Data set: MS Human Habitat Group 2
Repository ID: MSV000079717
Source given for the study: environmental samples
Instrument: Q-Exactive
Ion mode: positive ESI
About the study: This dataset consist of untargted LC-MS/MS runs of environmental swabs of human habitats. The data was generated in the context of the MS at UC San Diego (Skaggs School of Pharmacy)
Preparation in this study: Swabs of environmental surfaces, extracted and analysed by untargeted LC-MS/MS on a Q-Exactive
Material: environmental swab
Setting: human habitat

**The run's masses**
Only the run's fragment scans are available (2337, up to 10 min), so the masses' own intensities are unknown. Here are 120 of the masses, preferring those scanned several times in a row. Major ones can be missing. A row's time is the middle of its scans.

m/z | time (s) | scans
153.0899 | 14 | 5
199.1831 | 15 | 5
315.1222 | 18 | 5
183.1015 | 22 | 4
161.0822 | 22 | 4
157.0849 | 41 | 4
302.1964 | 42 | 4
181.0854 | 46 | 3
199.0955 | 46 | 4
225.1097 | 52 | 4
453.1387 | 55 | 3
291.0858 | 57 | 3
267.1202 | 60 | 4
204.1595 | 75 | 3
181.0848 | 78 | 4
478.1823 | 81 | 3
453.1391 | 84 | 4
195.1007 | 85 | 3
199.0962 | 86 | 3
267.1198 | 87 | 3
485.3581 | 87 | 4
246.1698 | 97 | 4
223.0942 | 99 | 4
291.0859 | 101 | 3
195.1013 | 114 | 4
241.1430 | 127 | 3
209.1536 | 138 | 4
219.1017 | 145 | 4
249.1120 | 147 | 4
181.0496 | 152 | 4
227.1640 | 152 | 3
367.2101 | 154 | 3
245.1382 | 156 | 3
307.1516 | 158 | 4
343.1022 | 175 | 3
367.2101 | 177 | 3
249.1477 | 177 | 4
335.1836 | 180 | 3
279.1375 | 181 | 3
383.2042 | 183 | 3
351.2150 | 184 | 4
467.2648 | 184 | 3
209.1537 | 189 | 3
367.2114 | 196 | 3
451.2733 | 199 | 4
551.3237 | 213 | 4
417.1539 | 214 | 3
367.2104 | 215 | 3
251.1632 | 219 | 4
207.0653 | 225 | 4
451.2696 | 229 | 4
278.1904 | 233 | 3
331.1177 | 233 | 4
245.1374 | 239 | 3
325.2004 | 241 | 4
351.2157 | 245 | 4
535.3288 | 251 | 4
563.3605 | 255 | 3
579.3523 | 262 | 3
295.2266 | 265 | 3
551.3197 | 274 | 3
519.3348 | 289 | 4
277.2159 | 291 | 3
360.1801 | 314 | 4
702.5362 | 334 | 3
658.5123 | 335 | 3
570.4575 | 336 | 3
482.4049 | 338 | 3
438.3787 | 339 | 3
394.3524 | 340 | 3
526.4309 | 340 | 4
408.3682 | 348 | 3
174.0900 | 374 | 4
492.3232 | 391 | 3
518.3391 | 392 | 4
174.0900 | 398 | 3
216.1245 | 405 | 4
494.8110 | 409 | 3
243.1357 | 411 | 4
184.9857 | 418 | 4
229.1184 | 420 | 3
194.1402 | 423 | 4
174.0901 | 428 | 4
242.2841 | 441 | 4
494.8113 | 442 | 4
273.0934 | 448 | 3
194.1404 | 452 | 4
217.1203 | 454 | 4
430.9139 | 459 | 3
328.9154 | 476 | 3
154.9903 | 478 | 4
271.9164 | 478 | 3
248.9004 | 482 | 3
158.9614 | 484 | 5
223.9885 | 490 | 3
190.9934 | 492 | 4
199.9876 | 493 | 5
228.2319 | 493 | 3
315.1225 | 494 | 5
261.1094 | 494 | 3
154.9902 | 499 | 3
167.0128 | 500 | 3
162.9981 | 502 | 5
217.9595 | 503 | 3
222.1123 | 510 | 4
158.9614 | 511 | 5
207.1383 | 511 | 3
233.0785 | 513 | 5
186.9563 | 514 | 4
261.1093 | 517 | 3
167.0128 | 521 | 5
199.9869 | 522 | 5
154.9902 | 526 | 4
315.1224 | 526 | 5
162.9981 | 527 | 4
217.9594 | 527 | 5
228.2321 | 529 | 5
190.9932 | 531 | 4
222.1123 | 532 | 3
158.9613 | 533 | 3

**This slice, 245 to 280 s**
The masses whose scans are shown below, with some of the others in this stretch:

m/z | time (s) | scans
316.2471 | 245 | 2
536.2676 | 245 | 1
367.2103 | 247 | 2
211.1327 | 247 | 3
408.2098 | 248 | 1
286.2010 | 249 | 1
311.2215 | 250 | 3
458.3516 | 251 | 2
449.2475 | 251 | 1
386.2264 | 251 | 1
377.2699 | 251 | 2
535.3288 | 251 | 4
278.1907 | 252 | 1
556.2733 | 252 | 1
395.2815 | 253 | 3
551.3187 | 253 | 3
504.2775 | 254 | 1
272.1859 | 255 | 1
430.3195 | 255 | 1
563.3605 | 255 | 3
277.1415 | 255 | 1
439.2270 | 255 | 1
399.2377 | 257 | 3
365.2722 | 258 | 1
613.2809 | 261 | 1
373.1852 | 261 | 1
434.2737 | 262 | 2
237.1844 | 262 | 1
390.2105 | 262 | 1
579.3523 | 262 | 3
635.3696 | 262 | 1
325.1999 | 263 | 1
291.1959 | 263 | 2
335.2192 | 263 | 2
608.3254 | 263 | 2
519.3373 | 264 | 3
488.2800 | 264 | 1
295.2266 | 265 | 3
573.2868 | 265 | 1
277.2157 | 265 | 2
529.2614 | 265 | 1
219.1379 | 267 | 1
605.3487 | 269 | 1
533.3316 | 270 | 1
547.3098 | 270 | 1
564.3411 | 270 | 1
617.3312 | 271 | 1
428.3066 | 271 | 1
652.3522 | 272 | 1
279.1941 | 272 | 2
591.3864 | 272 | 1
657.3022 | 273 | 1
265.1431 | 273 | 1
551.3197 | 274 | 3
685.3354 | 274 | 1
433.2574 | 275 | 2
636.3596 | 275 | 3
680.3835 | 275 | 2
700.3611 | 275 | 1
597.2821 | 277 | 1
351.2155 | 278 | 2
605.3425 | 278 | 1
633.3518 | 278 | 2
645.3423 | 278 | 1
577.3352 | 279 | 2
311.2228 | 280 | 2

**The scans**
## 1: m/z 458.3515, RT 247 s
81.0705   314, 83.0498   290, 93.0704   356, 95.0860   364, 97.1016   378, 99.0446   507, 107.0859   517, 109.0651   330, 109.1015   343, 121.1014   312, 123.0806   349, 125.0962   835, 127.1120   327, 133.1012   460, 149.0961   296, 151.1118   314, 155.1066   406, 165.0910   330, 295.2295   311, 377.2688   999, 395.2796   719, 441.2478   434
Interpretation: By mass alone: 151.1118 C10H15O+, 133.1012 C10H13+, 127.1120 C8H15O+, 109.1015 C8H13+, 109.0651 C7H9O+, 107.0859 C8H11+, 99.0446 C5H7O2+, 97.1016 C7H13+, 95.0860 C7H11+, 93.0704 C7H9+, 83.0498 C5H7O+, 81.0705 C6H9+. No confident formula. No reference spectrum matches.

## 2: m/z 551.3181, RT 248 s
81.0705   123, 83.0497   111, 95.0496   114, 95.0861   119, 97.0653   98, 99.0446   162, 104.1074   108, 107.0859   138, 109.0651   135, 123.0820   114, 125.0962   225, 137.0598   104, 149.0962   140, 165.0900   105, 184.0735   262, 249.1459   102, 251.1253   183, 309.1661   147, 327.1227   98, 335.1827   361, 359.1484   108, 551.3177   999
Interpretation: By mass alone: 109.0651 C7H9O+, 107.0859 C8H11+, 104.1074 C5H14NO+, 99.0446 C5H7O2+, 97.0653 C6H9O+, 95.0861 C7H11+, 95.0496 C6H7O+, 83.0497 C5H7O+, 81.0705 C6H9+. Commonly read as 104.1074 (choline), though other structures fit. No confident formula. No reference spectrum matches.

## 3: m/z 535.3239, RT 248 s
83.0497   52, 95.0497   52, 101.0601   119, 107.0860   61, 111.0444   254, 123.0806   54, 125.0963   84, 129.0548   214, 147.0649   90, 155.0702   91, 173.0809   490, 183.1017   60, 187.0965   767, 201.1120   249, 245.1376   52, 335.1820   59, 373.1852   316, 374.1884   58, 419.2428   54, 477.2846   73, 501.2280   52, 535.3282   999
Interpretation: By mass alone: 129.0548 C6H9O3+, 111.0444 C6H7O2+, 107.0860 C8H11+, 101.0601 C5H9O2+, 95.0497 C6H7O+, 83.0497 C5H7O+. Candidate ion formulas, none certain: C28H48NaO8+ 0.27; C30H47O8+ 0.13. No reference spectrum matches.

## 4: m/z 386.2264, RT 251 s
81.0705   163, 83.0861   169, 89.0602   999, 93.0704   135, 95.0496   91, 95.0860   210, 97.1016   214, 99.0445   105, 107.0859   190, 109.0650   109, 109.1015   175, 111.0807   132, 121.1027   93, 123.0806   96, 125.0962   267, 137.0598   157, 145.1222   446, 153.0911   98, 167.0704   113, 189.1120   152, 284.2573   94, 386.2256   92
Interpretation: By mass alone: 111.0807 C7H11O+, 109.1015 C8H13+, 109.0650 C7H9O+, 107.0859 C8H11+, 99.0445 C5H7O2+, 97.1016 C7H13+, 95.0860 C7H11+, 95.0496 C6H7O+, 93.0704 C7H9+, 89.0602 C4H9O2+, 83.0861 C6H11+, 81.0705 C6H9+. Commonly read as 89.0602 (polyethylene glycol unit), though other structures fit. No confident formula. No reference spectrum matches.

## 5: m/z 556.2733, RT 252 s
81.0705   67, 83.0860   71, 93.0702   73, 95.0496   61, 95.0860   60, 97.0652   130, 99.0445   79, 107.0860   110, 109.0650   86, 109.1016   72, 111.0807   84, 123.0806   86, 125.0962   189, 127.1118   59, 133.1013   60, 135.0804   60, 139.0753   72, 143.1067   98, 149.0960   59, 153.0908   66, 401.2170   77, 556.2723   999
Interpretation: By mass alone: 143.1067 C8H15O2+, 133.1013 C10H13+, 127.1118 C8H15O+, 111.0807 C7H11O+, 109.1016 C8H13+, 109.0650 C7H9O+, 107.0860 C8H11+, 99.0445 C5H7O2+, 97.0652 C6H9O+, 95.0860 C7H11+, 95.0496 C6H7O+, 93.0702 C7H9+, 83.0860 C6H11+, 81.0705 C6H9+. Candidate ion formulas, none certain: C27H42NO11+ 0.23. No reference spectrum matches.

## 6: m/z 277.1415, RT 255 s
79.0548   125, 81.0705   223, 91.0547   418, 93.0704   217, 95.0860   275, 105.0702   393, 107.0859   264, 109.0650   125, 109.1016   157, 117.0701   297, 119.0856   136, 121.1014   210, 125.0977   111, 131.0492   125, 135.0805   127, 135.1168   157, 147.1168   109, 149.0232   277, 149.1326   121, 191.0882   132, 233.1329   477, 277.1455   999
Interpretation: By mass alone: 149.1326 C11H17+, 147.1168 C11H15+, 135.1168 C10H15+, 119.0856 C9H11+, 109.1016 C8H13+, 109.0650 C7H9O+, 107.0859 C8H11+, 105.0702 C8H9+, 95.0860 C7H11+, 93.0704 C7H9+, 91.0547 C7H7+, 81.0705 C6H9+, 79.0548 C6H7+. Commonly read as 91.0547 (benzyl or tropylium), though other structures fit. No confident formula. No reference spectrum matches.

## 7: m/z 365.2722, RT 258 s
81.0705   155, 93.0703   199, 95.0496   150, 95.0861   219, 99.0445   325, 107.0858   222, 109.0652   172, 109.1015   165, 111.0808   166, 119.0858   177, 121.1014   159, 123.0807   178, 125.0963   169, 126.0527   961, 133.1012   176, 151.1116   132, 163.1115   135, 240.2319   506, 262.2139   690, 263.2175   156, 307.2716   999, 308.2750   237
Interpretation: By mass alone: 133.1012 C10H13+, 119.0858 C9H11+, 111.0808 C7H11O+, 109.1015 C8H13+, 109.0652 C7H9O+, 107.0858 C8H11+, 99.0445 C5H7O2+, 95.0861 C7H11+, 95.0496 C6H7O+, 93.0703 C7H9+, 81.0705 C6H9+. No confident formula. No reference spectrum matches.

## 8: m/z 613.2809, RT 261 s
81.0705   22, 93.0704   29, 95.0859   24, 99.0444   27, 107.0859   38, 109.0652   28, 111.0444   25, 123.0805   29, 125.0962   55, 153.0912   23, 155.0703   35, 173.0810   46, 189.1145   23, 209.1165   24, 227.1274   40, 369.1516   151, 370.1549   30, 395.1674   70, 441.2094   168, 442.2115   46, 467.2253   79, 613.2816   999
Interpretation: Ion C28H46NaO13+, likely [M+Na]+ of C28H46O13; structure open. Class: Carboxylic acids and derivatives. Another ion of the same compound would help confirm this.
Annotated peaks: 81.0705 C6H9+ | 93.0704 C7H9+ | 95.0859 C7H11+ | 99.0444 C5H7O2+ | 107.0859 C8H11+ | 109.0652 C7H9O+ | 111.0444 C6H7O2+ | 153.0912 C9H13O2+ | 155.0703 C8H11O3+ | 173.0810 C8H13O4+ | 209.1165 C12H17O3+ | 227.1274 C12H19O4+ | 369.1516 C16H26NaO8+ | 395.1674 C18H28NaO8+ | 441.2094 C20H34NaO9+ loss of C8H12O4 | 467.2253 C22H36NaO9+ loss of C6H10O4 | 613.2816 C28H46NaO13+ (precursor)

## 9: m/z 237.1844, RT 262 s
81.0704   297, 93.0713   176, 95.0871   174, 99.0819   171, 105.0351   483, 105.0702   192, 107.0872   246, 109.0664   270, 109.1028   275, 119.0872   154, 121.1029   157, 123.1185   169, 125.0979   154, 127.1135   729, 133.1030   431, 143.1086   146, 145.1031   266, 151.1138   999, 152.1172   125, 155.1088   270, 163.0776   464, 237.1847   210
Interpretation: Composition C15H25O2+; not identified further. A better scan would help confirm this. Some main peaks are unassigned, so the spectrum may be mixed.

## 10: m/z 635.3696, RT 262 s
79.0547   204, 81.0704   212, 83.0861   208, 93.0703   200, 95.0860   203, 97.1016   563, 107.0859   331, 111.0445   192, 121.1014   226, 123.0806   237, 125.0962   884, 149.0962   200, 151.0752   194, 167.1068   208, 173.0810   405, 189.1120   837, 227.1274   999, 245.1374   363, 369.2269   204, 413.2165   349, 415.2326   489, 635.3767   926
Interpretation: By mass alone: 111.0445 C6H7O2+, 107.0859 C8H11+, 97.1016 C7H13+, 95.0860 C7H11+, 93.0703 C7H9+, 83.0861 C6H11+, 81.0704 C6H9+, 79.0547 C6H7+. No confident formula. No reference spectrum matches.

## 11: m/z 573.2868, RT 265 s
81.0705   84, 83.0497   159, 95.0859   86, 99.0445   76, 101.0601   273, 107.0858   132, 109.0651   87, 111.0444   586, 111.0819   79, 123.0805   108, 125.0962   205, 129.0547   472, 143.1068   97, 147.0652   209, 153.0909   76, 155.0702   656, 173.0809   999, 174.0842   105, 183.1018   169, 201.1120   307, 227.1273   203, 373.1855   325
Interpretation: By mass alone: 143.1068 C8H15O2+, 129.0547 C6H9O3+, 111.0444 C6H7O2+, 109.0651 C7H9O+, 107.0858 C8H11+, 101.0601 C5H9O2+, 99.0445 C5H7O2+, 95.0859 C7H11+, 83.0497 C5H7O+, 81.0705 C6H9+. No confident formula. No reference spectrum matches.

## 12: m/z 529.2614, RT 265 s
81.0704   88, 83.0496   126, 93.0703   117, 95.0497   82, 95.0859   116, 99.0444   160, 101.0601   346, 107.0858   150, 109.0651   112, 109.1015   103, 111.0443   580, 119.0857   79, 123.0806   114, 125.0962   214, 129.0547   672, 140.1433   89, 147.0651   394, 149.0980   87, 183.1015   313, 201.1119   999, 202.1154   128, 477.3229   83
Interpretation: Ion formula probably C26H41O11+. Another ion of the same compound would help confirm this.
Annotated peaks: 81.0704 C6H9+ | 83.0496 C5H7O+ | 93.0703 C7H9+ | 95.0497 C6H7O+ | 95.0859 C7H11+ | 99.0444 C5H7O2+ | 101.0601 C5H9O2+ | 107.0858 C8H11+ | 109.0651 C7H9O+ | 109.1015 C8H13+ | 111.0443 C6H7O2+ | 119.0857 C9H11+ | 129.0547 C6H9O3+ | 147.0651 C6H11O4+ | 183.1015 C10H15O3+ | 201.1119 C10H17O4+

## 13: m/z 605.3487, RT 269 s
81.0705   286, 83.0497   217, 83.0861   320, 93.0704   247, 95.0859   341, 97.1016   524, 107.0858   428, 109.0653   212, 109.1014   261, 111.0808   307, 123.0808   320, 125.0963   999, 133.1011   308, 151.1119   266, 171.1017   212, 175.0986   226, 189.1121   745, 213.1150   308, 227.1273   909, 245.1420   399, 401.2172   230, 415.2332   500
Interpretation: Ion C30H53O12+, likely [M+H]+ of C30H52O12; structure open.
Annotated peaks: 81.0705 C6H9+ | 83.0497 C5H7O+ | 83.0861 C6H11+ | 93.0704 C7H9+ | 95.0859 C7H11+ | 97.1016 C7H13+ | 107.0858 C8H11+ | 109.0653 C7H9O+ | 109.1014 C8H13+ | 111.0808 C7H11O+ | 133.1011 C10H13+ | 151.1119 C10H15O+ | 171.1017 C9H15O3+ | 189.1121 C9H17O4+ | 227.1273 C12H19O4+ | 401.2172 C20H33O8+ | 415.2332 C21H35O8+ loss of C9H18O4

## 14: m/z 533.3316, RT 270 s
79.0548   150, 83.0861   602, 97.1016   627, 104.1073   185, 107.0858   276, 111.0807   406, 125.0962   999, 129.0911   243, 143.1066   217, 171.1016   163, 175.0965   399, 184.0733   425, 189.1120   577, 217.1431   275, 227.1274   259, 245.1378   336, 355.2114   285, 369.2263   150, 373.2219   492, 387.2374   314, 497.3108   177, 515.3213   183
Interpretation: Ion C27H49O10+; neutral C27H48O10, RDBE 4; structure open.
Annotated peaks: 79.0548 C6H7+ | 83.0861 C6H11+ | 97.1016 C7H13+ | 107.0858 C8H11+ | 111.0807 C7H11O+ | 129.0911 C7H13O2+ | 143.1066 C8H15O2+ | 171.1016 C9H15O3+ | 175.0965 C8H15O4+ | 189.1120 C9H17O4+ | 217.1431 C11H21O4+ | 227.1274 C12H19O4+ | 245.1378 C12H21O5+ | 355.2114 C19H31O6+ loss of C8H18O4 | 369.2263 C20H33O6+ loss of C7H16O4 | 373.2219 C19H33O7+ loss of C8H16O3 | 387.2374 C20H35O7+ loss of C7H14O3 | 497.3108 C27H45O8+ loss of 2 H2O | 515.3213 C27H47O9+ loss of H2O

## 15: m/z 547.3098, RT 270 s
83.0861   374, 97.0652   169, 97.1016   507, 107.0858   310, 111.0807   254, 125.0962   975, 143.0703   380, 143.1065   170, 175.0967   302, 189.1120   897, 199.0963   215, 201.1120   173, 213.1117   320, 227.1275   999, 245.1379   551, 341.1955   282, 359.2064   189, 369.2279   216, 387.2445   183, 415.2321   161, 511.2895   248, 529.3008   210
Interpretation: Ion formula probably C27H47O11+.
Annotated peaks: 83.0861 C6H11+ | 97.0652 C6H9O+ | 97.1016 C7H13+ | 107.0858 C8H11+ | 111.0807 C7H11O+ | 143.0703 C7H11O3+ | 143.1065 C8H15O2+ | 175.0967 C8H15O4+ | 189.1120 C9H17O4+ | 199.0963 C10H15O4+ | 201.1120 C10H17O4+ | 213.1117 C11H17O4+ | 227.1275 C12H19O4+ | 245.1379 C12H21O5+ | 341.1955 C18H29O6+ | 359.2064 C18H31O7+ loss of C9H16O4 | 369.2279 C20H33O6+ loss of C7H14O5 | 415.2321 C21H35O8+ loss of C6H12O3 | 511.2895 C27H43O9+ loss of 2 H2O | 529.3008 C27H45O10+ loss of H2O

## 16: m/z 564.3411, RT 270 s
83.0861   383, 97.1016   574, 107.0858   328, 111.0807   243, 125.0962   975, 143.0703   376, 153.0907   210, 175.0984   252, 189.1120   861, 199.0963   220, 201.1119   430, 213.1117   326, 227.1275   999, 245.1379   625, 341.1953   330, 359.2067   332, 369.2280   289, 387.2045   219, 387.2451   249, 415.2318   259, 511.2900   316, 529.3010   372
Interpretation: Composition C27H50NO11+; not identified further.
Annotated peaks: 83.0861 C6H11+ | 97.1016 C7H13+ | 107.0858 C8H11+ | 111.0807 C7H11O+ | 143.0703 C7H11O3+ | 153.0907 C9H13O2+ | 175.0984 C11H13NO+• | 189.1120 C9H17O4+ | 199.0963 C10H15O4+ | 201.1119 C10H17O4+ | 213.1117 C11H17O4+ | 227.1275 C12H19O4+ | 245.1379 C12H21O5+ | 341.1953 C18H29O6+ | 359.2067 C18H31O7+ | 369.2280 C20H33O6+ loss of C7H17NO5 | 415.2318 C21H35O8+ loss of C6H15NO3 | 511.2900 C27H43O9+ loss of 2 H2O + NH3 | 529.3010 C27H45O10+ loss of H2O + NH3

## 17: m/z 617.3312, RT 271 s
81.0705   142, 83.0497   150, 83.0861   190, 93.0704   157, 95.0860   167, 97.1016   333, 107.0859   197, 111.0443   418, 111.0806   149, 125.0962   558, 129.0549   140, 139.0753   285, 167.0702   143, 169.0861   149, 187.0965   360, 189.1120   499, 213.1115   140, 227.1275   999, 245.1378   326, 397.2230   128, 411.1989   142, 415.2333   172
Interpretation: Candidate ion formulas, none certain: C34H49O10+ 0.75. The first would be C34H48O10 as [M+H]+. If C34H49O10+: assigned ions: 415.2333 C21H35O8+, 397.2230 C21H33O7+, 245.1378 C12H21O5+, 227.1275 C12H19O4+, 213.1115 C11H17O4+, 189.1120 C9H17O4+, 187.0965 C9H15O4+, 169.0861 C9H13O3+, 167.0702 C9H11O3+, 139.0753 C8H11O2+, 129.0549 C6H9O3+, 111.0806 C7H11O+, 111.0443 C6H7O2+, 107.0859 C8H11+, 97.1016 C7H13+, 95.0860 C7H11+, 93.0704 C7H9+, 83.0861 C6H11+, 83.0497 C5H7O+, 81.0705 C6H9+. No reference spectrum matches.

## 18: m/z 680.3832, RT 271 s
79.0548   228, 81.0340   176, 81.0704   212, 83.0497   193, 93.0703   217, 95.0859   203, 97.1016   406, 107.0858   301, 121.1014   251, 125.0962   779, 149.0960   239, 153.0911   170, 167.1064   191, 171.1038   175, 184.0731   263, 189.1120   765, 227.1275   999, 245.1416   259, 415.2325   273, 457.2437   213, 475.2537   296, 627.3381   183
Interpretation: Composition C32H58NO14+; not identified further.
Annotated peaks: 79.0548 C6H7+ | 81.0340 C5H5O+ | 81.0704 C6H9+ | 83.0497 C5H7O+ | 93.0703 C7H9+ | 95.0859 C7H11+ | 97.1016 C7H13+ | 107.0858 C8H11+ | 153.0911 C9H13O2+ | 167.1064 C10H15O2+ | 171.1038 C12H13N+• | 189.1120 C9H17O4+ | 227.1275 C12H19O4+ | 245.1416 C15H19NO2+• | 415.2325 C21H35O8+ | 457.2437 C23H37O9+ | 475.2537 C23H39O10+ | 627.3381 C32H51O12+ loss of 2 H2O + NH3

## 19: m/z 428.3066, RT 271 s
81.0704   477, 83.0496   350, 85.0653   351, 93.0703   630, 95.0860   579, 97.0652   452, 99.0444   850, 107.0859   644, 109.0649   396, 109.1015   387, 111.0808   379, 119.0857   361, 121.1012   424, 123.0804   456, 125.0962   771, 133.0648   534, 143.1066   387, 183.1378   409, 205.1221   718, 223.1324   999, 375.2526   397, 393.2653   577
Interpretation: By mass alone: 119.0857 C9H11+, 111.0808 C7H11O+, 109.1015 C8H13+, 109.0649 C7H9O+, 107.0859 C8H11+, 99.0444 C5H7O2+, 97.0652 C6H9O+, 95.0860 C7H11+, 93.0703 C7H9+, 85.0653 C5H9O+, 83.0496 C5H7O+, 81.0704 C6H9+. No confident formula. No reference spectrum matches.

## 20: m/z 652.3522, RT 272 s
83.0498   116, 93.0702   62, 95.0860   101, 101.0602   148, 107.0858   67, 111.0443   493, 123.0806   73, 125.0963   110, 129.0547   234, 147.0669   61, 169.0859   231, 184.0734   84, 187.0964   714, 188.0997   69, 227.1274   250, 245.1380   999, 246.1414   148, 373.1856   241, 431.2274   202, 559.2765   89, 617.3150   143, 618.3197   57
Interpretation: Ion C30H54NO14+, likely [M+NH4]+ of C30H50O14; structure open. Class: Carboxylic acids and derivatives.
Annotated peaks: 83.0498 C5H7O+ | 93.0702 C7H9+ | 95.0860 C7H11+ | 101.0602 C5H9O2+ | 107.0858 C8H11+ | 111.0443 C6H7O2+ | 129.0547 C6H9O3+ | 169.0859 C9H13O3+ | 187.0964 C9H15O4+ | 227.1274 C12H19O4+ | 245.1380 C12H21O5+ | 373.1856 C18H29O8+ | 431.2274 C21H35O9+ | 559.2765 C27H43O12+ | 617.3150 C30H49O13+ loss of H2O + NH3

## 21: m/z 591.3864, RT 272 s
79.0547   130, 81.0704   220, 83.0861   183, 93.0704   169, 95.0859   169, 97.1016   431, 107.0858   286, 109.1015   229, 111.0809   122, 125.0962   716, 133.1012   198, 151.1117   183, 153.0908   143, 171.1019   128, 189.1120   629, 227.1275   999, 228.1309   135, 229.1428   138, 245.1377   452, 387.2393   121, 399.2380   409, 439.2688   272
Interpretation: By mass alone: 171.1019 C9H15O3+, 133.1012 C10H13+, 111.0809 C7H11O+, 109.1015 C8H13+, 107.0858 C8H11+, 97.1016 C7H13+, 95.0859 C7H11+, 93.0704 C7H9+, 83.0861 C6H11+, 81.0704 C6H9+, 79.0547 C6H7+. Candidate ion formulas, none certain: C34H55O8+ 0.12; C32H56NaO8+ 0.11. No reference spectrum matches.

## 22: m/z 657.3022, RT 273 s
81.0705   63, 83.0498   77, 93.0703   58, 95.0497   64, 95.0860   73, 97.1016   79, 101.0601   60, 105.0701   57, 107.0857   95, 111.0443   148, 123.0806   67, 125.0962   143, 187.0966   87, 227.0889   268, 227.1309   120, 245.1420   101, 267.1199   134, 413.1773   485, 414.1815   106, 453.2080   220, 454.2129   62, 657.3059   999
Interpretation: By mass alone: 111.0443 C6H7O2+, 107.0857 C8H11+, 105.0701 C8H9+, 101.0601 C5H9O2+, 97.1016 C7H13+, 95.0860 C7H11+, 95.0497 C6H7O+, 93.0703 C7H9+, 83.0498 C5H7O+, 81.0705 C6H9+. No confident formula. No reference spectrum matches.

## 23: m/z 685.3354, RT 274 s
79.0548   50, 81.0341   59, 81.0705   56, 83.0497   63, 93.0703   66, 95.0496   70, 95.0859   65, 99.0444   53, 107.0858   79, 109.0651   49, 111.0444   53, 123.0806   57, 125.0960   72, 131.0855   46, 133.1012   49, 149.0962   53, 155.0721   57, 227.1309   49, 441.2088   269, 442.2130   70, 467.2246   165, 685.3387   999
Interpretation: By mass alone: 133.1012 C10H13+, 131.0855 C10H11+, 111.0444 C6H7O2+, 109.0651 C7H9O+, 107.0858 C8H11+, 99.0444 C5H7O2+, 95.0859 C7H11+, 95.0496 C6H7O+, 93.0703 C7H9+, 83.0497 C5H7O+, 81.0705 C6H9+, 81.0341 C5H5O+, 79.0548 C6H7+. No confident formula. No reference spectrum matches.

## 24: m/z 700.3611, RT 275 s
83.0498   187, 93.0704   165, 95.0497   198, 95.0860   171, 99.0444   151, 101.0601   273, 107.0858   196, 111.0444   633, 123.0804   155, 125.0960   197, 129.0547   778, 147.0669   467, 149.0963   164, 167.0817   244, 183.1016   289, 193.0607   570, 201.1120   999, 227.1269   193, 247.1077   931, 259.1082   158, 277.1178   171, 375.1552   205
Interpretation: By mass alone: 167.0817 C8H11N2O2+, 147.0669 C7H7N4+, 129.0547 C6H9O3+, 111.0444 C6H7O2+, 107.0858 C8H11+, 101.0601 C5H9O2+, 99.0444 C5H7O2+, 95.0860 C7H11+, 95.0497 C6H7O+, 93.0704 C7H9+, 83.0498 C5H7O+. Candidate ion formulas, none certain: C38H47FN7O5+ 0.26. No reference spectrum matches.

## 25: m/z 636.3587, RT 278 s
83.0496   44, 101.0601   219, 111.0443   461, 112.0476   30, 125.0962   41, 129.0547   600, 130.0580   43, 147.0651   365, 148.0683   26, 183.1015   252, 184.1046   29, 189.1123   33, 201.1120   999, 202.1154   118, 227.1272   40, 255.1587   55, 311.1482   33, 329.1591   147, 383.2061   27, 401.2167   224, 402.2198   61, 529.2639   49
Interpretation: Ion C30H54NO13+, likely [M+NH4]+ of C30H50O13; structure open.
Candidates for C30H50O13 [M+NH4]+, with the chance of each: 0.19 O=C(O)CCCCC(=O)OCCCCOC(=O)CCCCC(=O)OCCCCOC(=O)CCCCC(=O)OCCCCO (in silico) | 0.81 something else
Annotated peaks: 83.0496 C5H7O+ | 101.0601 C5H9O2+ | 111.0443 C6H7O2+ | 129.0547 C6H9O3+ | 147.0651 C6H11O4+ | 183.1015 C10H15O3+ | 201.1120 C10H17O4+ | 255.1587 C14H23O4+ | 329.1591 C16H25O7+ | 401.2167 C20H33O8+

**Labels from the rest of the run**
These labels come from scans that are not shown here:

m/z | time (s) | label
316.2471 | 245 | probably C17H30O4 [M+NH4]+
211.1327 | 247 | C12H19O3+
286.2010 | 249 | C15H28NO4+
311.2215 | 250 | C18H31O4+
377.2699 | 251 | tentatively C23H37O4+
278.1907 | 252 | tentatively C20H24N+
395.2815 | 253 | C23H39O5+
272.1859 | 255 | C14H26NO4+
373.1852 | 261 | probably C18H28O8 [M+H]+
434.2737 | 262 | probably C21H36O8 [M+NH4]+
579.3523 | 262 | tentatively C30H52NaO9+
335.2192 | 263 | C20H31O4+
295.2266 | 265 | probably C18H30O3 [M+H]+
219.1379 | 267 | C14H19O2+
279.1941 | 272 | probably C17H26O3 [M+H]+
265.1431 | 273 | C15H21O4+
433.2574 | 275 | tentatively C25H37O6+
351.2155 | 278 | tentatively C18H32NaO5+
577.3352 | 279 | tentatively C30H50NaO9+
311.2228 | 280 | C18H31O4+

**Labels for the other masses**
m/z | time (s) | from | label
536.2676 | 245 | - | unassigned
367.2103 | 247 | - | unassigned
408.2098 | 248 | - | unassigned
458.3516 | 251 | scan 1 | unassigned
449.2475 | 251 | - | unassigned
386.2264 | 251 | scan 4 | unassigned
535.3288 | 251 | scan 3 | unassigned
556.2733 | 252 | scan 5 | unassigned
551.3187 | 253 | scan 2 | unassigned
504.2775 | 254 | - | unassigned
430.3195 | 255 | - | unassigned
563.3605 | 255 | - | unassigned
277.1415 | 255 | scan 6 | unassigned
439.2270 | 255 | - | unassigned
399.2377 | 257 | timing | probably [M+H-H2O]+ of the molecule that gives 434.2737 (C21H36O8)
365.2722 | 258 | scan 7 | unassigned
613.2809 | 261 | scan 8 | probably C28H46O13 [M+Na]+
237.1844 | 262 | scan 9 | probably C15H25O2+ (the spectrum may be mixed)
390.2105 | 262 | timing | probably [M+NH4]+ of the molecule that gives 373.1852 (C18H28O8)
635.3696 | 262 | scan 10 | unassigned
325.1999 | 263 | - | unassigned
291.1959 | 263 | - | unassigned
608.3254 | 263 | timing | probably [M+NH4]+ of the molecule that gives 613.2809 (C28H46O13)
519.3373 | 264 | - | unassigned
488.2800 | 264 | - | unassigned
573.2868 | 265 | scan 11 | unassigned
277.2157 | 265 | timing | probably [M+H-H2O]+ of the molecule that gives 295.2266 (C18H30O3)
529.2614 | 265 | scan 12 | tentatively C26H41O11+
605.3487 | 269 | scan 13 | probably C30H52O12 [M+H]+
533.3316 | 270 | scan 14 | C27H49O10+
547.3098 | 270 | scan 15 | tentatively C27H47O11+
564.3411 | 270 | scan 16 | C27H50NO11+
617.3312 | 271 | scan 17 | unassigned
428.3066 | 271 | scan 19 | unassigned
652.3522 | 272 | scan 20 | probably C30H50O14 [M+NH4]+
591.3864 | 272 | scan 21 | unassigned
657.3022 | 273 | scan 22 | unassigned
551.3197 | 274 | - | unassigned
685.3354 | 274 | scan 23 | unassigned
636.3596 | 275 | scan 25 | probably C30H50O13 [M+NH4]+
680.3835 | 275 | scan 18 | C32H58NO14+
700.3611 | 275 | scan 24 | unassigned
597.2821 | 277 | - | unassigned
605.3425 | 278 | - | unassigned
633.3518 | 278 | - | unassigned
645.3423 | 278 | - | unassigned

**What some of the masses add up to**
- At 261 s, 2 masses probably come from one molecule, C28H46O13: 613.2809 [M+Na]+ and 608.3254 [M+NH4]+.
- At 261 s, 2 masses probably come from one molecule, C18H28O8: 373.1852 [M+H]+ and 390.2105 [M+NH4]+.
- At 262 s, 2 masses probably come from one molecule, C21H36O8: 434.2737 [M+NH4]+ and 399.2377 [M+H-H2O]+.
- At 265 s, 2 masses probably come from one molecule, C18H30O3: 295.2266 [M+H]+ and 277.2157 [M+H-H2O]+.